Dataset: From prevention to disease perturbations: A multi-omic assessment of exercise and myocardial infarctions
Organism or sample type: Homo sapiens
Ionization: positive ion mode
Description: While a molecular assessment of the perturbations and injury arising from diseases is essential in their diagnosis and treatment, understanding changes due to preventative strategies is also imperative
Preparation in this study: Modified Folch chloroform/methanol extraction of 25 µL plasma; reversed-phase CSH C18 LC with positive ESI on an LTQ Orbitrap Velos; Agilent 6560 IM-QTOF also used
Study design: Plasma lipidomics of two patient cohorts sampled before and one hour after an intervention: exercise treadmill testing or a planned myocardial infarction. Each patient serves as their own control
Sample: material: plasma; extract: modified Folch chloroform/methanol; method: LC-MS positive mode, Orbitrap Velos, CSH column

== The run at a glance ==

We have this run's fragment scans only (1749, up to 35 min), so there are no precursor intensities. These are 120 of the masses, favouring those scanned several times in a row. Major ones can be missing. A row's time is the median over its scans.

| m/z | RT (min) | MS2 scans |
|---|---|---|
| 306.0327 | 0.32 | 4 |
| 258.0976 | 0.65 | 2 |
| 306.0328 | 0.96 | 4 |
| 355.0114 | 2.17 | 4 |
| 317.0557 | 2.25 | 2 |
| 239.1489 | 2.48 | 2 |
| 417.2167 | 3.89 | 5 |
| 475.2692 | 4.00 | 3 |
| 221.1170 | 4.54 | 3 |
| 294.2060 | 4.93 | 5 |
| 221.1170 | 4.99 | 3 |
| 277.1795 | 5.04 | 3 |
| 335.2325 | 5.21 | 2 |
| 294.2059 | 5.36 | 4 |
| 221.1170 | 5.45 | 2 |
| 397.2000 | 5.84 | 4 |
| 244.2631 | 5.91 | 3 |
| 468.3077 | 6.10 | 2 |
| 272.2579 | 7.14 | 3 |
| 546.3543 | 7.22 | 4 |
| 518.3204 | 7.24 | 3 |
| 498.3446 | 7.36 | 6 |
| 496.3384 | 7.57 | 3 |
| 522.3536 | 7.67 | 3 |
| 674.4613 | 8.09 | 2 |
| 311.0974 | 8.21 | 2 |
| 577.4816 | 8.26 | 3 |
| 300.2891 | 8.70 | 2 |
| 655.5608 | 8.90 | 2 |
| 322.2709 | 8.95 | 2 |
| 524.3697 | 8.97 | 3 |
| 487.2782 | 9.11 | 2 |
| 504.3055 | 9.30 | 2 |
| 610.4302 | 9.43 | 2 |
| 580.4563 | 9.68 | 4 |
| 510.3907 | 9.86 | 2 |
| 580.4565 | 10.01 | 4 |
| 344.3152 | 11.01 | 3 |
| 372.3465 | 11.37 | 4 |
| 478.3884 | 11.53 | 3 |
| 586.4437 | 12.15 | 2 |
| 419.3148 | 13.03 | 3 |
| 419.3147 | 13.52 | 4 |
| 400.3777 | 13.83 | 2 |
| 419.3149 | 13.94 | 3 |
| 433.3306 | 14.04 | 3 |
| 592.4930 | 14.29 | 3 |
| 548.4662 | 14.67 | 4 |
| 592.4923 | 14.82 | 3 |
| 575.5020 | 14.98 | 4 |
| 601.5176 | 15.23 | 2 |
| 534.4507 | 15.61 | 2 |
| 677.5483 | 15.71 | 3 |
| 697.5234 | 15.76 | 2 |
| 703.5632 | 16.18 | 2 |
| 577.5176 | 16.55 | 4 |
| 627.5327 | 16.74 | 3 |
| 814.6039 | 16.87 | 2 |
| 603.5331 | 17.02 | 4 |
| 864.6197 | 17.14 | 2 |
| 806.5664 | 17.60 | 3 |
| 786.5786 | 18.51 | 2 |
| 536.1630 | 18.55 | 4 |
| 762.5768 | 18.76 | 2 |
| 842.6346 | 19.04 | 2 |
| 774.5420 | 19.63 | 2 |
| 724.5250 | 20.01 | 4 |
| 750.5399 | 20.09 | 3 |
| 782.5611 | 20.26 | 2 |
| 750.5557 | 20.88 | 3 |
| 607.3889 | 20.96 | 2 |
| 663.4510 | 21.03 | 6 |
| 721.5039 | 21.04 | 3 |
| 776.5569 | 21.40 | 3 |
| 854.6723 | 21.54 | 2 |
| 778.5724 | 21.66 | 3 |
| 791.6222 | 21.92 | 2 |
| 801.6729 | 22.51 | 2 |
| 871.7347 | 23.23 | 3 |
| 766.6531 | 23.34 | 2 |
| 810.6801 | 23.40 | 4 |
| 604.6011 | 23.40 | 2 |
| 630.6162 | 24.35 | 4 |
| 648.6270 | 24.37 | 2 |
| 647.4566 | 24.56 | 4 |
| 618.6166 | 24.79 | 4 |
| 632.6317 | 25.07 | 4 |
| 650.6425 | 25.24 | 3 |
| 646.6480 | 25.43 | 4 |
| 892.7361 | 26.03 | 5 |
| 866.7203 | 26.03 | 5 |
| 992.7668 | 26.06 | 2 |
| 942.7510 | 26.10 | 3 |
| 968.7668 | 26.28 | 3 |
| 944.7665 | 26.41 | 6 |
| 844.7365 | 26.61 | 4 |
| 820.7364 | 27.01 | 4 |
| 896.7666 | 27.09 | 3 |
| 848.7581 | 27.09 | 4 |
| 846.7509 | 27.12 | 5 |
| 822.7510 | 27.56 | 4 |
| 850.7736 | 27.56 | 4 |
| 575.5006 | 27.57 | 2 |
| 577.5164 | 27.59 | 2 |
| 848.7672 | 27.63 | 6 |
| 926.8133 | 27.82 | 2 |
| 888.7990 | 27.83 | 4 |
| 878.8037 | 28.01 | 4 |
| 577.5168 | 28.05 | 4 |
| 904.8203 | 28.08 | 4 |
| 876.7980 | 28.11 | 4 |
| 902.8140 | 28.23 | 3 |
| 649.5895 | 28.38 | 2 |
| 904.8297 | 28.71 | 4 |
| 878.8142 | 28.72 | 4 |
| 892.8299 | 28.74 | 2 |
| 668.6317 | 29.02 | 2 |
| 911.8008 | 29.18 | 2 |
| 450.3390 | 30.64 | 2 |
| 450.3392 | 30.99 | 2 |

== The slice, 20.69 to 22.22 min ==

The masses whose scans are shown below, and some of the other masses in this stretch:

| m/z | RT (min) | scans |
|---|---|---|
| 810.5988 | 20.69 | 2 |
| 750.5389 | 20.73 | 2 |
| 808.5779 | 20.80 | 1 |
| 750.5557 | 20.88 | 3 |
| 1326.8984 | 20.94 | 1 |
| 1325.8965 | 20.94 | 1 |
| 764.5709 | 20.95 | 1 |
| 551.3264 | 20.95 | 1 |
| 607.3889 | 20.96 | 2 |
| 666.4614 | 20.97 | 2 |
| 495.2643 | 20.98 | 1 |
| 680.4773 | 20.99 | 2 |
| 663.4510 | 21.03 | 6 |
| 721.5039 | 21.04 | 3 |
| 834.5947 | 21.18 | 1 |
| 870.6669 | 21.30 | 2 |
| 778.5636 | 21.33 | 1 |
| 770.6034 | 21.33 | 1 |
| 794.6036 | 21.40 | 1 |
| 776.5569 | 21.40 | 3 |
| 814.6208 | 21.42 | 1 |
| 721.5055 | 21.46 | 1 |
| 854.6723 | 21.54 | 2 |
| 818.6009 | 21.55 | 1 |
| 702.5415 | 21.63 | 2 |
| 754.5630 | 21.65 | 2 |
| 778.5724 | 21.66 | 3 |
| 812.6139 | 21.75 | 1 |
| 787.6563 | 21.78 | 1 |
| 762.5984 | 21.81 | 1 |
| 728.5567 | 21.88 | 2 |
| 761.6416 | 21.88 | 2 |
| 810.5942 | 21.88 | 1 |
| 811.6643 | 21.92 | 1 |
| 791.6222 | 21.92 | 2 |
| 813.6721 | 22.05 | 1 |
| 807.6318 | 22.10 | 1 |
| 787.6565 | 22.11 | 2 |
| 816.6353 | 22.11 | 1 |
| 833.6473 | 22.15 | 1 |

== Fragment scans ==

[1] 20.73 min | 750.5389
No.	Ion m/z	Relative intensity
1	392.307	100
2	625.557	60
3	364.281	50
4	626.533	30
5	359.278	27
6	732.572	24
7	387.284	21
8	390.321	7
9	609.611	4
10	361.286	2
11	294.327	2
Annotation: Composition C43H77NO7P+; not identified further. This scan alone may not settle the call.

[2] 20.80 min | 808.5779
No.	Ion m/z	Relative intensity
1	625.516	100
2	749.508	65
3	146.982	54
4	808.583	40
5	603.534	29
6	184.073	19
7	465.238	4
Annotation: Tentative composition C44H84NNaO8P+.
Peaks: 146.982 C2H5NaO4P+ | 603.534 C39H71O4+ | 749.508 C41H75NaO8P+ loss of C3H9N | 808.583 C44H84NNaO8P+ (precursor)

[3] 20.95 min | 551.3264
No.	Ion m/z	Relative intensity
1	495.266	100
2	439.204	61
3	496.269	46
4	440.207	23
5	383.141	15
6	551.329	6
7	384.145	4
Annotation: Ion C34H48O4P+, likely [M+H]+ of C34H47O4P; structure open.
Chance of each structure for C34H47O4P [M+H]+: 0.28 bis(2,4-ditert-butylphenyl) phenyl phosphate, CC(C)(C)c1ccc(OP(=O)(Oc2ccccc2)Oc2ccc(C(C)(C)C)cc2C(C)(C)C)c(C(C)(C)C)c1 | 0.03 CC(C)(C)c1ccc(OP(=O)(Oc2ccc(C(C)(C)C)cc2)Oc2ccc(C(C)(C)C)cc2C(C)(C)C)cc1 (in silico) | 0.69 something else
Peaks: 383.141 C22H24O4P+ loss of C12H24 | 439.204 C26H32O4P+ loss of C8H16 | 495.266 C30H40O4P+ loss of C4H8 | 551.329 C34H48O4P+ (precursor)

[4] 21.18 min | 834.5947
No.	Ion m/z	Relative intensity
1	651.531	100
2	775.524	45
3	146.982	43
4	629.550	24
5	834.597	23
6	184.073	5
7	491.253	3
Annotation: Tentative composition C46H86NNaO8P+.
Peaks: 146.982 C2H5NaO4P+ | 629.550 C41H73O4+ | 775.524 C43H77NaO8P+ loss of C3H9N | 834.597 C46H86NNaO8P+ (precursor)

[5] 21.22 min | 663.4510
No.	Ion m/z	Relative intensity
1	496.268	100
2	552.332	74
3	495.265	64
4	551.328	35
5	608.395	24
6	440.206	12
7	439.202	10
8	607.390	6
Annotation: [M+H]+ of C42H63O4P, probably Tris(2,4-di-tert-butylphenyl)phosphate, CC(C)(C)c1ccc(OP(=O)(Oc2ccc(C(C)(C)C)cc2C(C)(C)C)Oc2ccc(C(C)(C)C)cc2C(C)(C)C)c(C(C)(C)C)c1.

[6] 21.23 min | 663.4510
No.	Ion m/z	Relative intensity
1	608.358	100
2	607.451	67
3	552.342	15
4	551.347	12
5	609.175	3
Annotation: Composition C42H64O4P+; not identified further. This scan alone may not settle the call. Much of the strong signal is not assigned to this ion.

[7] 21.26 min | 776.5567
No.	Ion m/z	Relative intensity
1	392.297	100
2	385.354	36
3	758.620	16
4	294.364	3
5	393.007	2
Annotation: Tentative composition C45H79NO7P+.

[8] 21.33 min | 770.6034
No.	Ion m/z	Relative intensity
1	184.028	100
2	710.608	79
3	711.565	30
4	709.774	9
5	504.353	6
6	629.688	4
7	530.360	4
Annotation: Tentative composition C44H85NO7P+.

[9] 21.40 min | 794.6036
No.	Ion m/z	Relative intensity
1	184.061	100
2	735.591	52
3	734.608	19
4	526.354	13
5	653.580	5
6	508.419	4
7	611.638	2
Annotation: Tentative composition C46H85NO7P+.
Peaks: 184.061 C8H10NO4+ | 735.591 C44H82NO5P+•

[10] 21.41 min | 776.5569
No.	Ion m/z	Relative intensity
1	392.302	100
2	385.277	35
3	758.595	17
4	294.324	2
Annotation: Tentative composition C45H79NO7P+.

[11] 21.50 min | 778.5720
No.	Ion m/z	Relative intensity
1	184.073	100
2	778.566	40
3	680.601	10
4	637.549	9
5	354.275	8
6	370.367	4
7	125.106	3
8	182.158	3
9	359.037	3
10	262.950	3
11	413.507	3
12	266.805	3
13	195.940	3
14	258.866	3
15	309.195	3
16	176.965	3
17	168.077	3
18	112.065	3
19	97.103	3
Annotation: Tentative composition C45H81NO7P+. Class: Glycerophospholipids.
Peaks: 184.073 C5H15NO4P+ | 370.367 C23H48NO2+ | 778.566 C45H81NO7P+ (precursor)

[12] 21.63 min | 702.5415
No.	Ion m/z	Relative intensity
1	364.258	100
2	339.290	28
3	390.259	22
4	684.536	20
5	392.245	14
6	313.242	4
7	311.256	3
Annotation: Composition C39H77NO7P+; not identified further.

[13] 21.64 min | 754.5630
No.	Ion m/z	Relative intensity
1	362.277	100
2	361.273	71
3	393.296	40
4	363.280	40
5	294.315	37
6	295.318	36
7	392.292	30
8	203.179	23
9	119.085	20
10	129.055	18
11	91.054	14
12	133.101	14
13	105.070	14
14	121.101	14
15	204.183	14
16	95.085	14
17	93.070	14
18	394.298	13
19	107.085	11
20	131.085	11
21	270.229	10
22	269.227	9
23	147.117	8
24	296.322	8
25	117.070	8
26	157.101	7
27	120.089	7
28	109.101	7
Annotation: Low-mass fragments fit 157.101 C12H13+, 147.117 C11H15+, 133.101 C10H13+, 131.085 C10H11+, 129.055 C6H9O3+, 121.101 C9H13+, 119.085 C9H11+, 117.070 C9H9+, 109.101 C8H13+, 107.085 C8H11+, 105.070 C8H9+, 95.085 C7H11+, 93.070 C7H9+, 91.054 C7H7+.

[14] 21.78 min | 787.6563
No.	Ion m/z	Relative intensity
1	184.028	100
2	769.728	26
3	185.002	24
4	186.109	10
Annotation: Tentative composition C45H90N2O6P+. The selected precursor is its M+2 isotope peak.

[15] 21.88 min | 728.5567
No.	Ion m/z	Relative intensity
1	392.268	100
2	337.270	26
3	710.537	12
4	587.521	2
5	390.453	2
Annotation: Tentative composition C41H79NO7P+.

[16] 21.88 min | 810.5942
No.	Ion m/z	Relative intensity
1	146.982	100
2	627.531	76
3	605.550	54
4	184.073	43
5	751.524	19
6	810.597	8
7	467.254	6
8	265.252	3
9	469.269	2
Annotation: Composition C44H86NNaO8P+; not identified further. This scan alone may not settle the call.
Peaks: 146.982 C2H5NaO4P+ | 467.254 C23H41NaO6P+ | 605.550 C39H73O4+ | 627.531 C39H72NaO4+ loss of C5H14NO4P | 751.524 C41H77NaO8P+ loss of C3H9N | 810.597 C44H86NNaO8P+ (precursor)

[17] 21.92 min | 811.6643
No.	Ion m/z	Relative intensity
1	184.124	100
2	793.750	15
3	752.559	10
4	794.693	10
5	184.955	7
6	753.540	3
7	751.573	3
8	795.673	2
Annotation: Ion C47H92N2O6P+, likely [M+H]+ of C47H91N2O6P; structure open. This scan alone may not settle the call.
Peaks: 184.124 C14H16+•

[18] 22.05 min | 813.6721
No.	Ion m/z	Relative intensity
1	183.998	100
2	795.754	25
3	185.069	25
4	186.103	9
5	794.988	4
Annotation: Tentative composition C47H92N2O6P+. The selected precursor is its M+2 isotope peak.

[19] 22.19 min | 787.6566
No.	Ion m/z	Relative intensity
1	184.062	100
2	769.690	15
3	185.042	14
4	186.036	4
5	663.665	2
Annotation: Tentative composition C45H90N2O6P+. The selected precursor is its M+2 isotope peak.

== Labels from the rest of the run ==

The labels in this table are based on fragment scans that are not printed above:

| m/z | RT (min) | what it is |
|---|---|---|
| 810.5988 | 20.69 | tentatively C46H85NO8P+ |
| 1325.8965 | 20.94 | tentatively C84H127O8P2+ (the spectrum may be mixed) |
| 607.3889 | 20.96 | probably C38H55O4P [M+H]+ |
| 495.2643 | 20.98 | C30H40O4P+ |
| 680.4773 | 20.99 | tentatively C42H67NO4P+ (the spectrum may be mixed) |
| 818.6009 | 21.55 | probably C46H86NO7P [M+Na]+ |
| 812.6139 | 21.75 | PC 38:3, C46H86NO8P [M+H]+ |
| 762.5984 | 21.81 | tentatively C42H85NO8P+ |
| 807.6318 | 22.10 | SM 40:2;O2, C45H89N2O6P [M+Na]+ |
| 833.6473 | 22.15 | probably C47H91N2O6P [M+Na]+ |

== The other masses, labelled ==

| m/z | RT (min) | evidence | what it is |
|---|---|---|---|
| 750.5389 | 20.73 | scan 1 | probably C43H77NO7P+ |
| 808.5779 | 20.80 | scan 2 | tentatively C44H84NNaO8P+ |
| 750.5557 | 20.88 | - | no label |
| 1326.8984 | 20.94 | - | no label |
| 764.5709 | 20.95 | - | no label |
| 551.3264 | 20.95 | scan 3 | probably C34H47O4P [M+H]+ |
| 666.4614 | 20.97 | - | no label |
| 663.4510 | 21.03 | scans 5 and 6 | likely Tris(2,4-di-tert-butylphenyl)phosphate, C42H63O4P [M+H]+, usually a lab contaminant |
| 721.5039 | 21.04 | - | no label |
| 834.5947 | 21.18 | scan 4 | tentatively C46H86NNaO8P+ |
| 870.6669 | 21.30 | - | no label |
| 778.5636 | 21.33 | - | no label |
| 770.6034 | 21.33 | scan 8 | tentatively C44H85NO7P+ |
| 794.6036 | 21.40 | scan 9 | tentatively C46H85NO7P+ |
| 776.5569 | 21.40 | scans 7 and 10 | tentatively C45H79NO7P+ |
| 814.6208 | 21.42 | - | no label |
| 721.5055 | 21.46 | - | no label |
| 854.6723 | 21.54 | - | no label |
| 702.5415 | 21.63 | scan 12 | probably C39H77NO7P+ |
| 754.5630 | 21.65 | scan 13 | no label |
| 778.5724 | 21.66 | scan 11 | tentatively C45H81NO7P+ |
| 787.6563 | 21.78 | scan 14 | perhaps an isotope peak of C45H90N2O6P+ |
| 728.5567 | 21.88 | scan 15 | tentatively C41H79NO7P+ |
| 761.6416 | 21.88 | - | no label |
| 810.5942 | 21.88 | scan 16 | probably C44H86NNaO8P+ |
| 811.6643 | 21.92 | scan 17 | probably C47H91N2O6P [M+H]+ |
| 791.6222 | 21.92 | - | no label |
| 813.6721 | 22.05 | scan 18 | perhaps an isotope peak of C47H92N2O6P+ |
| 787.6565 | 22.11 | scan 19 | perhaps an isotope peak of C45H90N2O6P+ |
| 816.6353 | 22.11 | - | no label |